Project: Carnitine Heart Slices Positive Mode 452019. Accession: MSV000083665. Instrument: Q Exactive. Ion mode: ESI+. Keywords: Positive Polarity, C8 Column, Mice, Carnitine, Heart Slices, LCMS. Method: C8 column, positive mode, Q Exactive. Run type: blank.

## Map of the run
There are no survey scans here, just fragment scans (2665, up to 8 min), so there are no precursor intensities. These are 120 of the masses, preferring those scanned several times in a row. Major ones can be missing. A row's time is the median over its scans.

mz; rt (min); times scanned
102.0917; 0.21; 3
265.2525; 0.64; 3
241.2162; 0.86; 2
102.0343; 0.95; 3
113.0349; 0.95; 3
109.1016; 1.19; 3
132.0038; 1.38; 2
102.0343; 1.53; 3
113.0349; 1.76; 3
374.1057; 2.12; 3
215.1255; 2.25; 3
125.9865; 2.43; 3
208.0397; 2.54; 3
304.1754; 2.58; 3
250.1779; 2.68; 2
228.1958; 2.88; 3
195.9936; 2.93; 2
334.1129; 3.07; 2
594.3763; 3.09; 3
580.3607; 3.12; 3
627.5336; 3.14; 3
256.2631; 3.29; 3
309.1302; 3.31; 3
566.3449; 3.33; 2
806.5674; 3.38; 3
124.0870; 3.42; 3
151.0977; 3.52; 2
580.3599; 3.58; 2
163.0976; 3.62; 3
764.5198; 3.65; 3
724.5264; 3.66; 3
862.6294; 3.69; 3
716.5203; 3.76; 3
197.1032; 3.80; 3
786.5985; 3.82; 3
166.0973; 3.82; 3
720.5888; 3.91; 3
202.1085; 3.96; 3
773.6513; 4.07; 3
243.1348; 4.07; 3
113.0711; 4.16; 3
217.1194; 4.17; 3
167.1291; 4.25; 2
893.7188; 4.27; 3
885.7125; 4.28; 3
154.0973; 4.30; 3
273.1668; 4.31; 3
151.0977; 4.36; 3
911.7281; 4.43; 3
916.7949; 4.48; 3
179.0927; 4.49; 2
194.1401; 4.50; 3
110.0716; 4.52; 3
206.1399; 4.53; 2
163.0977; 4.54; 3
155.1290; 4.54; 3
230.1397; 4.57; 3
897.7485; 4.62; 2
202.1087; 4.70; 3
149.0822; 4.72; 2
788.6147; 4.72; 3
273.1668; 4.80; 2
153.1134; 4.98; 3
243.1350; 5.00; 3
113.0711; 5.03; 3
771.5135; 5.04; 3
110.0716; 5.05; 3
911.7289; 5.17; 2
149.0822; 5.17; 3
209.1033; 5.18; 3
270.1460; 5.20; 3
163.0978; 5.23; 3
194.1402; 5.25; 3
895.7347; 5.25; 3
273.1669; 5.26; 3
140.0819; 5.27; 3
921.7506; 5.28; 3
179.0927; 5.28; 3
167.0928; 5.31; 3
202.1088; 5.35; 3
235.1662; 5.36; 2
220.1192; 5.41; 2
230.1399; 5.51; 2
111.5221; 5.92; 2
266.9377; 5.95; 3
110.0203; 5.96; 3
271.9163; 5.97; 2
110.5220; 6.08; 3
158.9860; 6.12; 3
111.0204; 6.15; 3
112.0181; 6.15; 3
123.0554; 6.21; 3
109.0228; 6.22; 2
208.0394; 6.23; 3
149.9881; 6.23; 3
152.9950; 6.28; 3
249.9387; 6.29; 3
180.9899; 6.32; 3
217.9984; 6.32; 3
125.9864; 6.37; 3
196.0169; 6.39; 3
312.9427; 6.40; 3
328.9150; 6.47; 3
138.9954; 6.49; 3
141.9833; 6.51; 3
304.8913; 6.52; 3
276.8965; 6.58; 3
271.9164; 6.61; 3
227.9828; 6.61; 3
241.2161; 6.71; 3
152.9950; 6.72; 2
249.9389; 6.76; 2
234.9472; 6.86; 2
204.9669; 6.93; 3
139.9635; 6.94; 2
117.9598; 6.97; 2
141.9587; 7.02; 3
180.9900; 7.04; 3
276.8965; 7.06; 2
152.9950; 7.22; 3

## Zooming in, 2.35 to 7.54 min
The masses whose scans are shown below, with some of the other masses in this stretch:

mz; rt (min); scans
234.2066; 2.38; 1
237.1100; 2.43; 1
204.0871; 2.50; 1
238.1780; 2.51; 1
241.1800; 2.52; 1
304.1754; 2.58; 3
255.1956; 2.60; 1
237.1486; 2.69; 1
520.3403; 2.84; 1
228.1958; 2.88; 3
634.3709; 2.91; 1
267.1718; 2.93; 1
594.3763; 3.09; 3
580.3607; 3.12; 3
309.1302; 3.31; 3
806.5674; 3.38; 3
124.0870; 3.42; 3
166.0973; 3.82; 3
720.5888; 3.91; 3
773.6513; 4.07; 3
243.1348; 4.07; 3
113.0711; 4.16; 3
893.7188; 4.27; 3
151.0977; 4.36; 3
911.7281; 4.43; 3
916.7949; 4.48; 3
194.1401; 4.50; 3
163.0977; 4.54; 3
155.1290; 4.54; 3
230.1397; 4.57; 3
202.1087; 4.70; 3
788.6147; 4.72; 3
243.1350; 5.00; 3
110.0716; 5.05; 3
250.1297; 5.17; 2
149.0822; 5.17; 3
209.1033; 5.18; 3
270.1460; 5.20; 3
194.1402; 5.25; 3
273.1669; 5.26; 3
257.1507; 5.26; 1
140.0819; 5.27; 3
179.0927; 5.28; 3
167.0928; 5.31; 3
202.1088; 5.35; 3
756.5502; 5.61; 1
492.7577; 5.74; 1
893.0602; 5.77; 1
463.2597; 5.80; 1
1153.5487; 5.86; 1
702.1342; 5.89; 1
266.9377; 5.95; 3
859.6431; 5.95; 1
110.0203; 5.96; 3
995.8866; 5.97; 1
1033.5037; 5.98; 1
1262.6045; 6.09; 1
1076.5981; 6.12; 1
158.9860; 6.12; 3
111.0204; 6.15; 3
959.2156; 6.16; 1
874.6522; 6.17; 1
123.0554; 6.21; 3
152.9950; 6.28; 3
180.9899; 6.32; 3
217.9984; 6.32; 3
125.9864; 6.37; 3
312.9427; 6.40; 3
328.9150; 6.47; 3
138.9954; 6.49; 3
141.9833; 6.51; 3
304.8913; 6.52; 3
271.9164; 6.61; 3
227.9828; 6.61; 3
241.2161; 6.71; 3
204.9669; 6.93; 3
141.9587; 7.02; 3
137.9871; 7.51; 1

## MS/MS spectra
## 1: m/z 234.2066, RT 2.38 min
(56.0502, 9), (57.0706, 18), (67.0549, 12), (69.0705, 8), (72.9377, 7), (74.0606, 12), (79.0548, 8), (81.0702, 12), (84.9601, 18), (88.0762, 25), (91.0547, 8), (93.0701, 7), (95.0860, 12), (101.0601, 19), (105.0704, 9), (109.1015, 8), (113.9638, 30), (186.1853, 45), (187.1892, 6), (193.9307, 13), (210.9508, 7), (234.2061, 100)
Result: Ion formula C12H28NO3+; adduct and structure open. Another ion of the same compound would help confirm this.
Assigned peaks:
- 234.2061: C12H28NO3+ (precursor)
- 186.1853: C11H24NO+ loss of CH4O2
- 109.1015: C8H13+
- 105.0704: C8H9+
- 101.0601: C5H9O2+
- 95.0860: C7H11+
- 93.0701: C7H9+
- 91.0547: C7H7+
- 88.0762: C4H10NO+
- 81.0702: C6H9+
- 79.0548: C6H7+
- 74.0606: C3H8NO+
- 69.0705: C5H9+
- 67.0549: C5H7+
- 57.0706: C4H9+
- 56.0502: C3H6N+

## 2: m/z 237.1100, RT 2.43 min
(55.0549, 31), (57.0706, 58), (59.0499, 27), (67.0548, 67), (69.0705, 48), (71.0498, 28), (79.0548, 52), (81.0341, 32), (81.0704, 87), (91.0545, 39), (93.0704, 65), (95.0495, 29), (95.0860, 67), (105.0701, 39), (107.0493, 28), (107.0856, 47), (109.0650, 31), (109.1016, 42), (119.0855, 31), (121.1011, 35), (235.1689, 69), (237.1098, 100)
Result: Ion formula C11H18NaO4+; adduct and structure open. Another ion of the same compound would help confirm this.
Assigned peaks:
- 237.1098: C11H18NaO4+ (precursor)
- 121.1011: C9H13+
- 119.0855: C9H11+
- 109.1016: C8H13+
- 109.0650: C7H9O+
- 107.0856: C8H11+
- 107.0493: C7H7O+
- 105.0701: C8H9+
- 95.0860: C7H11+
- 95.0495: C6H7O+
- 93.0704: C7H9+
- 91.0545: C7H7+
- 81.0704: C6H9+
- 81.0341: C5H5O+
- 79.0548: C6H7+
- 71.0498: C4H7O+
- 69.0705: C5H9+
- 67.0548: C5H7+
- 59.0499: C3H7O+
- 57.0706: C4H9+
- 55.0549: C4H7+

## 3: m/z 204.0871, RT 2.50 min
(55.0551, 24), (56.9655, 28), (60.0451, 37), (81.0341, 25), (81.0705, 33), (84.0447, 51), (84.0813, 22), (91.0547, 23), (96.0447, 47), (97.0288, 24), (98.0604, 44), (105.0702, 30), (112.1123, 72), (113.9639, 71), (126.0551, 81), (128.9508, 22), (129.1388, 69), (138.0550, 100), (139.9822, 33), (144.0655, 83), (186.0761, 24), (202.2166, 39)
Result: Ion formula C8H14NO5+; adduct and structure open.
Assigned peaks:
- 186.0761: C8H12NO4+ loss of H2O
- 144.0655: C6H10NO3+ loss of C2H4O2
- 138.0550: C7H8NO2+
- 126.0551: C6H8NO2+ loss of C2H6O3
- 98.0604: C5H8NO+
- 97.0288: C5H5O2+
- 96.0447: C5H6NO+
- 91.0547: C7H7+
- 84.0813: C5H10N+
- 84.0447: C4H6NO+
- 81.0705: C6H9+
- 81.0341: C5H5O+
- 60.0451: C2H6NO+
- 55.0551: C4H7+

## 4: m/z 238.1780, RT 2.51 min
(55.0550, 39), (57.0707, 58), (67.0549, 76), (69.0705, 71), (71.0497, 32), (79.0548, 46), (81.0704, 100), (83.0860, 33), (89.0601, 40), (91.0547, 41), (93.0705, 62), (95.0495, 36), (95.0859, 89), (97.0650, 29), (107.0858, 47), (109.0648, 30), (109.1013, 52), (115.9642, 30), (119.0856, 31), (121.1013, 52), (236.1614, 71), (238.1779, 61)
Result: Ion formula C12H25NNaO2+; adduct and structure open. Another ion of the same compound would help confirm this.
Assigned peaks:
- 238.1779: C12H25NNaO2+ (precursor)
- 121.1013: C9H13+
- 119.0856: C9H11+
- 109.1013: C8H13+
- 109.0648: C7H9O+
- 107.0858: C8H11+
- 97.0650: C6H9O+
- 95.0859: C7H11+
- 95.0495: C6H7O+
- 93.0705: C7H9+
- 91.0547: C7H7+
- 83.0860: C6H11+
- 81.0704: C6H9+
- 79.0548: C6H7+
- 71.0497: C4H7O+
- 69.0705: C5H9+
- 67.0549: C5H7+
- 57.0707: C4H9+
- 55.0550: C4H7+

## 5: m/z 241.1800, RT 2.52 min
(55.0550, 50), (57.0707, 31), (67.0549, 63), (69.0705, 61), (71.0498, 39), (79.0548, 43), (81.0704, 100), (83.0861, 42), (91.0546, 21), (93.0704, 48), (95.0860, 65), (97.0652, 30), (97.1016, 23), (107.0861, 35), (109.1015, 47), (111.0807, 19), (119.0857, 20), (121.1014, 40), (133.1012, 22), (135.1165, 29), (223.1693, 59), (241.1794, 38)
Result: Ion formula C14H25O3+; adduct and structure open.
Assigned peaks:
- 241.1794: C14H25O3+ (precursor)
- 223.1693: C14H23O2+ loss of H2O
- 135.1165: C10H15+
- 121.1014: C9H13+
- 119.0857: C9H11+
- 111.0807: C7H11O+
- 109.1015: C8H13+
- 107.0861: C8H11+
- 97.1016: C7H13+
- 97.0652: C6H9O+
- 95.0860: C7H11+
- 93.0704: C7H9+
- 91.0546: C7H7+
- 83.0861: C6H11+
- 81.0704: C6H9+
- 79.0548: C6H7+
- 71.0498: C4H7O+
- 69.0705: C5H9+
- 67.0549: C5H7+
- 57.0707: C4H9+
- 55.0550: C4H7+

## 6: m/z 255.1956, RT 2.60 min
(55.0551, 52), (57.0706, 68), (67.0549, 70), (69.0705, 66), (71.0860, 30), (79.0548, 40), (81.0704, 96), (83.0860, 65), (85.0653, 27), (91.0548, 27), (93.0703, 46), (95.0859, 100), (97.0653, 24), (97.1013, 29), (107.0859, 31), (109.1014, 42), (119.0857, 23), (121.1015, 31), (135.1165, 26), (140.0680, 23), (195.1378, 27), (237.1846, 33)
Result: Ion formula C15H27O3+; adduct and structure open.
Assigned peaks:
- 237.1846: C15H25O2+ loss of H2O
- 195.1378: C12H19O2+ loss of C3H8O
- 135.1165: C10H15+
- 121.1015: C9H13+
- 119.0857: C9H11+
- 109.1014: C8H13+
- 107.0859: C8H11+
- 97.1013: C7H13+
- 97.0653: C6H9O+
- 95.0859: C7H11+
- 93.0703: C7H9+
- 91.0548: C7H7+
- 85.0653: C5H9O+
- 83.0860: C6H11+
- 81.0704: C6H9+
- 79.0548: C6H7+
- 71.0860: C5H11+
- 69.0705: C5H9+
- 67.0549: C5H7+
- 57.0706: C4H9+
- 55.0551: C4H7+

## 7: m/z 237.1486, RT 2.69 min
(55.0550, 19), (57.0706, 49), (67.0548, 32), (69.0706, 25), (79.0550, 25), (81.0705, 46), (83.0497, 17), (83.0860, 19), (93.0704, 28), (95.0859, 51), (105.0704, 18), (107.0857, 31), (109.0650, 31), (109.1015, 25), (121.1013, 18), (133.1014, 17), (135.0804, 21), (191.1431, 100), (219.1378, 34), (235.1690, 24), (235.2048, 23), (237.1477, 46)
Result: Ion formula C14H21O3+; adduct and structure open.
Assigned peaks:
- 237.1477: C14H21O3+ (precursor)
- 219.1378: C14H19O2+ loss of H2O
- 191.1431: C13H19O+ loss of CH2O2
- 135.0804: C9H11O+
- 133.1014: C10H13+
- 121.1013: C9H13+
- 109.1015: C8H13+
- 109.0650: C7H9O+
- 107.0857: C8H11+
- 105.0704: C8H9+
- 95.0859: C7H11+
- 93.0704: C7H9+
- 83.0860: C6H11+
- 83.0497: C5H7O+
- 81.0705: C6H9+
- 79.0550: C6H7+
- 69.0706: C5H9+
- 67.0548: C5H7+
- 57.0706: C4H9+
- 55.0550: C4H7+

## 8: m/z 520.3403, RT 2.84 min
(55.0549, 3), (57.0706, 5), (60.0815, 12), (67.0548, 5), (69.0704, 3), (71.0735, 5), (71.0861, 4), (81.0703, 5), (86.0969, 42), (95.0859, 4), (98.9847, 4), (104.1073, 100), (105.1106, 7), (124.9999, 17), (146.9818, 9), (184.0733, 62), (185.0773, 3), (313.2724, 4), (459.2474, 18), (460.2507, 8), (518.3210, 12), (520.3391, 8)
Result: Likely formula C26H50NO7P ([M+H]+, ion C26H51NO7P+).
Assigned peaks:
- 520.3391: C26H51NO7P+ (precursor)
- 184.0733: C5H15NO4P+
- 124.9999: C2H6O4P+
- 104.1073: C5H14NO+
- 95.0859: C7H11+
- 86.0969: C5H12N+
- 81.0703: C6H9+
- 67.0548: C5H7+
- 60.0815: C3H10N+
- 57.0706: C4H9+

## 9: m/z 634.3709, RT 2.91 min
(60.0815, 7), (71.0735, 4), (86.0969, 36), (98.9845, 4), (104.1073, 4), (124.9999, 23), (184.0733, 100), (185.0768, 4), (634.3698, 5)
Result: Ion formula C31H57NO10P+; adduct and structure open.
Assigned peaks:
- 634.3698: C31H57NO10P+ (precursor)
- 184.0733: C5H15NO4P+
- 124.9999: C2H6O4P+
- 86.0969: C5H12N+
- 60.0815: C3H10N+

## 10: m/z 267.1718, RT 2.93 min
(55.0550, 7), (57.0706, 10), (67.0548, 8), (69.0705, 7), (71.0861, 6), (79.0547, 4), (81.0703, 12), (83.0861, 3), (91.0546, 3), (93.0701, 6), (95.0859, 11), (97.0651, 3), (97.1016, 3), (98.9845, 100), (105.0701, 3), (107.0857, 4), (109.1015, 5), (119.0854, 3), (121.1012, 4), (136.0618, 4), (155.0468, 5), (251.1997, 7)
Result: Likely formula C12H27O4P ([M+H]+, ion C12H28O4P+).
Assigned peaks:
- 155.0468: C4H12O4P+
- 109.1015: C8H13+
- 107.0857: C8H11+
- 98.9845: H4O4P+
- 95.0859: C7H11+
- 93.0701: C7H9+
- 81.0703: C6H9+
- 79.0547: C6H7+
- 71.0861: C5H11+
- 69.0705: C5H9+
- 67.0548: C5H7+
- 57.0706: C4H9+
- 55.0550: C4H7+
Candidates for C12H27O4P [M+H]+, with the chance of each:
- Tributyl phosphate, CCCCOP(=O)(OCCCC)OCCCC: 6%
- Triisobutyl phosphate, CC(C)COP(=O)(OCC(C)C)OCC(C)C: 4%
- not listed: 90%

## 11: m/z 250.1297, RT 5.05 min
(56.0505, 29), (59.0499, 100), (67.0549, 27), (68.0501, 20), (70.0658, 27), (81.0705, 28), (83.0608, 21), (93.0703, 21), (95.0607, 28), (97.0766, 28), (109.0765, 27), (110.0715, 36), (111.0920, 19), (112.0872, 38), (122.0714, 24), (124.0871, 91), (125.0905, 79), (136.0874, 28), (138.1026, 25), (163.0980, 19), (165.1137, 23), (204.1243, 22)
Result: Ion formula C11H16N5O2+; adduct and structure open. Another ion of the same compound would help confirm this.
Assigned peaks:
- 204.1243: C10H14N5+ loss of CH2O2
- 165.1137: C8H13N4+ loss of C3H3NO2
- 163.0980: C8H11N4+ loss of C3H5NO2
- 138.1026: C7H12N3+
- 136.0874: C7H10N3+
- 124.0871: C6H10N3+
- 122.0714: C6H8N3+
- 112.0872: C5H10N3+
- 111.0920: C6H11N2+
- 110.0715: C5H8N3+
- 109.0765: C6H9N2+
- 97.0766: C5H9N2+
- 95.0607: C5H7N2+
- 93.0703: C7H9+
- 83.0608: C4H7N2+
- 81.0705: C6H9+
- 70.0658: C4H8N+
- 68.0501: C4H6N+
- 67.0549: C5H7+
- 59.0499: C3H7O+
- 56.0505: C3H6N+

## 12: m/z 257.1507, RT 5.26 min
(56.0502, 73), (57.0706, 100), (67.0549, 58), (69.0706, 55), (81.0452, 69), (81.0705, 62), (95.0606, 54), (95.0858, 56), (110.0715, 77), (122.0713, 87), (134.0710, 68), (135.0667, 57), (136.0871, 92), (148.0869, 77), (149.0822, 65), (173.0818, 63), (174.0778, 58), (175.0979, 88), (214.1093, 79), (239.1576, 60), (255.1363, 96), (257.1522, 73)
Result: Ion formula C13H17N6+; adduct and structure open. Another ion of the same compound would help confirm this.
Assigned peaks:
- 257.1522: C13H17N6+ (precursor)
- 214.1093: C11H12N5+ loss of C2H5N
- 175.0979: C9H11N4+ loss of C4H6N2
- 174.0778: C8H8N5+ loss of C5H9N
- 173.0818: C9H9N4+ loss of C4H8N2
- 149.0822: C7H9N4+
- 148.0869: C8H10N3+
- 136.0871: C7H10N3+
- 135.0667: C6H7N4+
- 134.0710: C7H8N3+
- 122.0713: C6H8N3+
- 110.0715: C5H8N3+
- 95.0858: C7H11+
- 95.0606: C5H7N2+
- 81.0705: C6H9+
- 81.0452: C4H5N2+
- 69.0706: C5H9+
- 67.0549: C5H7+
- 57.0706: C4H9+
- 56.0502: C3H6N+

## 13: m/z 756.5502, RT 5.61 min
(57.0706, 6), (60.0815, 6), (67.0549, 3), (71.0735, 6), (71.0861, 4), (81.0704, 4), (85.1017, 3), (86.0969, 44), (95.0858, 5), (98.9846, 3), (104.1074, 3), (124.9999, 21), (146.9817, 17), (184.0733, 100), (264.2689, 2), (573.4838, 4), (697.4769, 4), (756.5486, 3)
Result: [M+H]+ of PC 34:3, C42H78NO8P.
Assigned peaks:
- 756.5486: C42H79NO8P+ (precursor)
- 184.0733: C5H15NO4P+
- 124.9999: C2H6O4P+
- 95.0858: C7H11+
- 86.0969: C5H12N+
- 81.0704: C6H9+
- 71.0861: C5H11+
- 60.0815: C3H10N+
- 57.0706: C4H9+

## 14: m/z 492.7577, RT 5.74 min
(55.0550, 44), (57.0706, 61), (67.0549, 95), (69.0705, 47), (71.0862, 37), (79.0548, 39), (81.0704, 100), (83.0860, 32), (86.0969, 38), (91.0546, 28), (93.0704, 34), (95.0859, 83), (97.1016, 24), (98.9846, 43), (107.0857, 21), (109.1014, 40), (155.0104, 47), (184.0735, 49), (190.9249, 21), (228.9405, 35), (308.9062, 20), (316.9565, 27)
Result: Fragments with one fitting formula: 109.1014 C8H13+, 107.0857 C8H11+, 97.1016 C7H13+, 95.0859 C7H11+, 93.0704 C7H9+, 91.0546 C7H7+, 86.0969 C5H12N+, 83.0860 C6H11+, 81.0704 C6H9+, 79.0548 C6H7+, 71.0862 C5H11+, 69.0705 C5H9+, 67.0549 C5H7+, 57.0706 C4H9+, 55.0550 C4H7+. Commonly read as 91.0546 (benzyl or tropylium), though other structures fit. No formula scored well. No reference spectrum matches.

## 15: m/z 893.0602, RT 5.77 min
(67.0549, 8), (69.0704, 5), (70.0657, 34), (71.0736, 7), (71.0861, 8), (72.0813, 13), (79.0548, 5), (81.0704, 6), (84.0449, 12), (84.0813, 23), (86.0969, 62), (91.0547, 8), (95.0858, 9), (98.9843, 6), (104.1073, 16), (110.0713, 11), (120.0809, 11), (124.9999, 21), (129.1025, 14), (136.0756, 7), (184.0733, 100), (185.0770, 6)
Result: Fragments with one fitting formula: 120.0809 C8H10N+, 110.0713 C5H8N3+, 104.1073 C5H14NO+, 95.0858 C7H11+, 91.0547 C7H7+, 86.0969 C5H12N+, 84.0813 C5H10N+, 84.0449 C4H6NO+, 81.0704 C6H9+, 79.0548 C6H7+, 72.0813 C4H10N+, 71.0861 C5H11+, 70.0657 C4H8N+, 69.0704 C5H9+, 67.0549 C5H7+. Commonly read as 104.1073 (choline), 84.0813 (lysine or pipecolate immonium), 70.0657 (proline immonium), though other structures fit. No formula scored well. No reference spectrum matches.

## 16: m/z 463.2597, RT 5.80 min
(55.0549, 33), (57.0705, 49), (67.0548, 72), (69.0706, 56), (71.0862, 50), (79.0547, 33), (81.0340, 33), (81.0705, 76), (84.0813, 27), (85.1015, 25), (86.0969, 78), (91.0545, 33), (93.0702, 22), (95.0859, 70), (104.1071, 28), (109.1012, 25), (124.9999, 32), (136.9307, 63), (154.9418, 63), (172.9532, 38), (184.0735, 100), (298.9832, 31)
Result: Fragments with one fitting formula: 109.1012 C8H13+, 104.1071 C5H14NO+, 95.0859 C7H11+, 93.0702 C7H9+, 91.0545 C7H7+, 86.0969 C5H12N+, 85.1015 C6H13+, 84.0813 C5H10N+, 81.0705 C6H9+, 81.0340 C5H5O+, 79.0547 C6H7+, 71.0862 C5H11+, 69.0706 C5H9+, 67.0548 C5H7+, 57.0705 C4H9+, 55.0549 C4H7+. Commonly read as 104.1071 (choline), 91.0545 (benzyl or tropylium), 84.0813 (lysine or pipecolate immonium), though other structures fit. No formula scored well. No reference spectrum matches.

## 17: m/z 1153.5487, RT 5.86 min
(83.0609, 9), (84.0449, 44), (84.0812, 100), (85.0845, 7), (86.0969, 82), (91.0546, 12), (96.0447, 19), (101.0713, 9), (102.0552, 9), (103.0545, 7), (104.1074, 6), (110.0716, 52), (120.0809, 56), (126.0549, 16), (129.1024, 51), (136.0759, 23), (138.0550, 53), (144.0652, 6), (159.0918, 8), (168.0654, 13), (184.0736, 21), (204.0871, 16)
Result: Fragments with one fitting formula: 159.0918 C10H11N2+, 144.0652 C6H10NO3+, 120.0809 C8H10N+, 110.0716 C5H8N3+, 104.1074 C5H14NO+, 103.0545 C8H7+, 102.0552 C4H8NO2+, 101.0713 C4H9N2O+, 96.0447 C5H6NO+, 91.0546 C7H7+, 86.0969 C5H12N+, 84.0812 C5H10N+, 84.0449 C4H6NO+, 83.0609 C4H7N2+. Commonly read as 120.0809 (phenylalanine immonium), 110.0716 (histidine immonium), 84.0812 (lysine or pipecolate immonium), though other structures fit. No formula scored well. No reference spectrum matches.

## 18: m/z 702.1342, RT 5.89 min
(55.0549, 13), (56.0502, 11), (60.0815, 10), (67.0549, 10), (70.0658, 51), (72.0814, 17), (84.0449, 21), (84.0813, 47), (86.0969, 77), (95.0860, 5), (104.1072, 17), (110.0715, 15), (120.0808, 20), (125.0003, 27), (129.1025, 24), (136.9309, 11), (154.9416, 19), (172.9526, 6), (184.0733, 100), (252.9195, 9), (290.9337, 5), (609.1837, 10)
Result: Fragments with one fitting formula: 120.0808 C8H10N+, 110.0715 C5H8N3+, 104.1072 C5H14NO+, 95.0860 C7H11+, 86.0969 C5H12N+, 84.0813 C5H10N+, 84.0449 C4H6NO+, 72.0814 C4H10N+, 70.0658 C4H8N+, 67.0549 C5H7+, 60.0815 C3H10N+, 56.0502 C3H6N+, 55.0549 C4H7+. Commonly read as 120.0808 (phenylalanine immonium), 110.0715 (histidine immonium), 104.1072 (choline), though other structures fit. No formula scored well. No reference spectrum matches.

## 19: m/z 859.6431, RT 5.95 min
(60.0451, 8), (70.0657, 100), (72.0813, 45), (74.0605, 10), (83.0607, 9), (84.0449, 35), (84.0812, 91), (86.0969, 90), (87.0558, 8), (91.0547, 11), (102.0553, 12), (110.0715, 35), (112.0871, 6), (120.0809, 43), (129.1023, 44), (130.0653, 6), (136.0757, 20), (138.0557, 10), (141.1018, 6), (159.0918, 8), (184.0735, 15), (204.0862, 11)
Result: Fragments with one fitting formula: 159.0918 C10H11N2+, 138.0557 C7H8NO2+, 130.0653 C9H8N+, 120.0809 C8H10N+, 112.0871 C5H10N3+, 110.0715 C5H8N3+, 102.0553 C4H8NO2+, 91.0547 C7H7+, 87.0558 C3H7N2O+, 86.0969 C5H12N+, 84.0812 C5H10N+, 84.0449 C4H6NO+, 83.0607 C4H7N2+, 74.0605 C3H8NO+, 72.0813 C4H10N+, 70.0657 C4H8N+, 60.0451 C2H6NO+. Commonly read as 120.0809 (phenylalanine immonium), 110.0715 (histidine immonium), 84.0812 (lysine or pipecolate immonium), though other structures fit. No formula scored well. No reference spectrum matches.

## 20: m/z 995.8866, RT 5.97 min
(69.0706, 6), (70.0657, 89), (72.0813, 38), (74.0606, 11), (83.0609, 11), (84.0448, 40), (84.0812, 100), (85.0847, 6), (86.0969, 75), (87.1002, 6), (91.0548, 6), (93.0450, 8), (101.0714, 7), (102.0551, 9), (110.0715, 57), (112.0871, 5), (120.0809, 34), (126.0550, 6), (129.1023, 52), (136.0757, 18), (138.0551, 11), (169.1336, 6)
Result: Fragments with one fitting formula: 120.0809 C8H10N+, 112.0871 C5H10N3+, 110.0715 C5H8N3+, 102.0551 C4H8NO2+, 101.0714 C4H9N2O+, 93.0450 C5H5N2+, 91.0548 C7H7+, 86.0969 C5H12N+, 84.0812 C5H10N+, 84.0448 C4H6NO+, 83.0609 C4H7N2+, 74.0606 C3H8NO+, 72.0813 C4H10N+, 70.0657 C4H8N+, 69.0706 C5H9+. Commonly read as 120.0809 (phenylalanine immonium), 110.0715 (histidine immonium), 86.0969 (leucine or isoleucine immonium), though other structures fit. No formula scored well. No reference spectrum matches.

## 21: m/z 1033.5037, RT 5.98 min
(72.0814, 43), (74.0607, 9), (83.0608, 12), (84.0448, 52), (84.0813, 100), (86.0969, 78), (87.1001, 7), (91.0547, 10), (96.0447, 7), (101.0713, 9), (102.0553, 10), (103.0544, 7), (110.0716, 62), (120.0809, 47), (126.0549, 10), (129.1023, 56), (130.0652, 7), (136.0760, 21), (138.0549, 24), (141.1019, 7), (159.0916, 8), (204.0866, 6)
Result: Fragments with one fitting formula: 159.0916 C10H11N2+, 130.0652 C9H8N+, 120.0809 C8H10N+, 110.0716 C5H8N3+, 103.0544 C8H7+, 102.0553 C4H8NO2+, 101.0713 C4H9N2O+, 96.0447 C5H6NO+, 91.0547 C7H7+, 86.0969 C5H12N+, 84.0813 C5H10N+, 84.0448 C4H6NO+, 83.0608 C4H7N2+, 74.0607 C3H8NO+, 72.0814 C4H10N+. Commonly read as 120.0809 (phenylalanine immonium), 110.0716 (histidine immonium), 84.0813 (lysine or pipecolate immonium), though other structures fit. No formula scored well. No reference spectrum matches.

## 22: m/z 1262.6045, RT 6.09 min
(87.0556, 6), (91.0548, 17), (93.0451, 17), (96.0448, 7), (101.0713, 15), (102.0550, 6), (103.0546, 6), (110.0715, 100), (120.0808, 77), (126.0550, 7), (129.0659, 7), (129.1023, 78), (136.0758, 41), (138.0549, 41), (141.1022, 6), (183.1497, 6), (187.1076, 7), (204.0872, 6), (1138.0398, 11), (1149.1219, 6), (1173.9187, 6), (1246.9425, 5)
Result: Fragments with one fitting formula: 129.0659 C5H9N2O2+, 120.0808 C8H10N+, 110.0715 C5H8N3+, 103.0546 C8H7+, 102.0550 C4H8NO2+, 101.0713 C4H9N2O+, 96.0448 C5H6NO+, 93.0451 C5H5N2+, 91.0548 C7H7+, 87.0556 C3H7N2O+. Commonly read as 120.0808 (phenylalanine immonium), 110.0715 (histidine immonium), 91.0548 (benzyl or tropylium), though other structures fit. No formula scored well. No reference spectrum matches.

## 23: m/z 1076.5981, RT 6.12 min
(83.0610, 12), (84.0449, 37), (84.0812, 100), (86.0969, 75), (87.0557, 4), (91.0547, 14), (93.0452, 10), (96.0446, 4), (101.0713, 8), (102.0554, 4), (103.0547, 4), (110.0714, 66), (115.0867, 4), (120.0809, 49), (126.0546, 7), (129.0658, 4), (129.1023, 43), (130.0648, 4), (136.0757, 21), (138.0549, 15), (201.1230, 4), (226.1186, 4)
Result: Fragments with one fitting formula: 120.0809 C8H10N+, 110.0714 C5H8N3+, 101.0713 C4H9N2O+, 93.0452 C5H5N2+, 91.0547 C7H7+, 86.0969 C5H12N+, 84.0812 C5H10N+, 84.0449 C4H6NO+, 83.0610 C4H7N2+. Commonly read as 120.0809 (phenylalanine immonium), 110.0714 (histidine immonium), 86.0969 (leucine or isoleucine immonium), though other structures fit. No formula scored well. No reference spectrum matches.

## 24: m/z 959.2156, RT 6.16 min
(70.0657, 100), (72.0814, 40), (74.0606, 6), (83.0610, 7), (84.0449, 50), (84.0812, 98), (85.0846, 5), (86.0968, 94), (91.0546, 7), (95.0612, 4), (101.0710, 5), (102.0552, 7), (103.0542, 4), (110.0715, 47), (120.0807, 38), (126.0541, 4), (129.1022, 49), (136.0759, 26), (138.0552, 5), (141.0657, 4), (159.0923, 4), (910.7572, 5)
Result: Fragments with one fitting formula: 120.0807 C8H10N+, 110.0715 C5H8N3+, 102.0552 C4H8NO2+, 91.0546 C7H7+, 86.0968 C5H12N+, 84.0812 C5H10N+, 84.0449 C4H6NO+, 83.0610 C4H7N2+, 74.0606 C3H8NO+, 72.0814 C4H10N+, 70.0657 C4H8N+. Commonly read as 120.0807 (phenylalanine immonium), 110.0715 (histidine immonium), 86.0968 (leucine or isoleucine immonium), though other structures fit. No formula scored well. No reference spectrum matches.

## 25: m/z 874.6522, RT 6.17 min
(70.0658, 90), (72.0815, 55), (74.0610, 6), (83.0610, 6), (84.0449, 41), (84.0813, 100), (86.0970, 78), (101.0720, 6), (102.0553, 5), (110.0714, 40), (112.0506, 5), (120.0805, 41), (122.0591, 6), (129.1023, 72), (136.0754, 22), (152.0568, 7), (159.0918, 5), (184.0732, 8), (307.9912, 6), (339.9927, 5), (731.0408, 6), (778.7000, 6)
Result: Fragments with one fitting formula: 120.0805 C8H10N+, 110.0714 C5H8N3+, 102.0553 C4H8NO2+, 101.0720 C4H9N2O+, 86.0970 C5H12N+, 84.0813 C5H10N+, 84.0449 C4H6NO+, 83.0610 C4H7N2+, 74.0610 C3H8NO+, 72.0815 C4H10N+, 70.0658 C4H8N+. Commonly read as 120.0805 (phenylalanine immonium), 110.0714 (histidine immonium), 84.0813 (lysine or pipecolate immonium), though other structures fit. No formula scored well. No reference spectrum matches.

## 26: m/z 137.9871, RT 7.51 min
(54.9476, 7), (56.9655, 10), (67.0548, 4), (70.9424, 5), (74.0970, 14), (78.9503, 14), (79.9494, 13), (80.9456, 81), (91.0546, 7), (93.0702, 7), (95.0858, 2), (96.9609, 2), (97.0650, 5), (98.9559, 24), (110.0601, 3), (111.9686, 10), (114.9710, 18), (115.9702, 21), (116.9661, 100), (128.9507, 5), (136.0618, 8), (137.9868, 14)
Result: Likely inorganic or metal-containing ion. This scan alone may not settle the call.

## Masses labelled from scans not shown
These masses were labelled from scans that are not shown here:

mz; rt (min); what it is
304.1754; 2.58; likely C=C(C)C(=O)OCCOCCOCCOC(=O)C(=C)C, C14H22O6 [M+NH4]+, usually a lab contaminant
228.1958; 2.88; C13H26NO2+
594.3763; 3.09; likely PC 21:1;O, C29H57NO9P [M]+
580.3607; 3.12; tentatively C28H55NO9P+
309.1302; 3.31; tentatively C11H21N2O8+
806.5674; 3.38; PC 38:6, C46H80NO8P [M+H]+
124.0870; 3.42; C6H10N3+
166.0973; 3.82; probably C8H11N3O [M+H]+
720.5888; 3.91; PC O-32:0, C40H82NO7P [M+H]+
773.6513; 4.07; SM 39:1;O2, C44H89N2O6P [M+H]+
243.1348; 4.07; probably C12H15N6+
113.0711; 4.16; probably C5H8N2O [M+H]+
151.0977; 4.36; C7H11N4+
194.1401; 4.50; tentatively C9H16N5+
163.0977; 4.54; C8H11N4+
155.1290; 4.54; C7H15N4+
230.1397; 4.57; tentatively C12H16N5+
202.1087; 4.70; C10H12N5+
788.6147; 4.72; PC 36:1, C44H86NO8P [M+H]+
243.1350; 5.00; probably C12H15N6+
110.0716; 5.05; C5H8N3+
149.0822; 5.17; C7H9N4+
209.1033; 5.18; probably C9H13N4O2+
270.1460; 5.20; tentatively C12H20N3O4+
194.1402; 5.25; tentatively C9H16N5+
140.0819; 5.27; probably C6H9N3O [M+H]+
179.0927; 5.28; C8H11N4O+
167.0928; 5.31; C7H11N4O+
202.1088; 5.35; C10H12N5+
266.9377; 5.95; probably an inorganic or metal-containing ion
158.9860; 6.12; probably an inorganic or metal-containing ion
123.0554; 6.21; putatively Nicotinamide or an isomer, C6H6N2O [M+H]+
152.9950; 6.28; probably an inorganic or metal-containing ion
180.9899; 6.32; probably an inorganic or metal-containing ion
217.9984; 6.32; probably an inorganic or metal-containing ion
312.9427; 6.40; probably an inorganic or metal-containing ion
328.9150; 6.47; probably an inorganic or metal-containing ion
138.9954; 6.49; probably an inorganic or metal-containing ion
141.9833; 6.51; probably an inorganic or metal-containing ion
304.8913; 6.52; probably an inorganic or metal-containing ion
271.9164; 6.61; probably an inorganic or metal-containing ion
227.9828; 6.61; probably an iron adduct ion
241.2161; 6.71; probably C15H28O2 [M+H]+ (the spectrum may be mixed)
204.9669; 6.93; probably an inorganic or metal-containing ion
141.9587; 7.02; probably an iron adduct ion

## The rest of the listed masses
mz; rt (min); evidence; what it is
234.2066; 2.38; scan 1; probably C12H28NO3+
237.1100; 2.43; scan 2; probably C11H18NaO4+
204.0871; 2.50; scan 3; C8H14NO5+
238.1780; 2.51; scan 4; probably C12H25NNaO2+
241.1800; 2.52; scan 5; C14H25O3+
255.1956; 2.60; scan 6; C15H27O3+
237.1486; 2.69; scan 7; C14H21O3+
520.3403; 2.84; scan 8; probably C26H50NO7P [M+H]+
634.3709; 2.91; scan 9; C31H57NO10P+
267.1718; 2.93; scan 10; probably C12H27O4P [M+H]+
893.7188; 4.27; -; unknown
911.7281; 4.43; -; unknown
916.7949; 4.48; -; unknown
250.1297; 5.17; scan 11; probably C11H16N5O2+
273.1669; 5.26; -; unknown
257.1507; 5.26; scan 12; probably C13H17N6+
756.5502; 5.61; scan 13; PC 34:3, C42H78NO8P [M+H]+
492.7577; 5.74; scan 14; unknown
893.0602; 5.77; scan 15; unknown
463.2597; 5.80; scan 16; unknown
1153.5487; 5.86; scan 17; unknown
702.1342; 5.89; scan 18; unknown
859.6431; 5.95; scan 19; unknown
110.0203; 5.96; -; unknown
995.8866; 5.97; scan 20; unknown
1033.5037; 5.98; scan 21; unknown
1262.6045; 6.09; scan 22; unknown
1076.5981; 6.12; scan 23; unknown
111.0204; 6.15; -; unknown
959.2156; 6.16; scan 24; unknown
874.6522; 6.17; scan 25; unknown
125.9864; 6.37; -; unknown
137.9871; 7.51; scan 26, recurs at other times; probably an inorganic or metal-containing ion (perhaps background, or a peak's tail)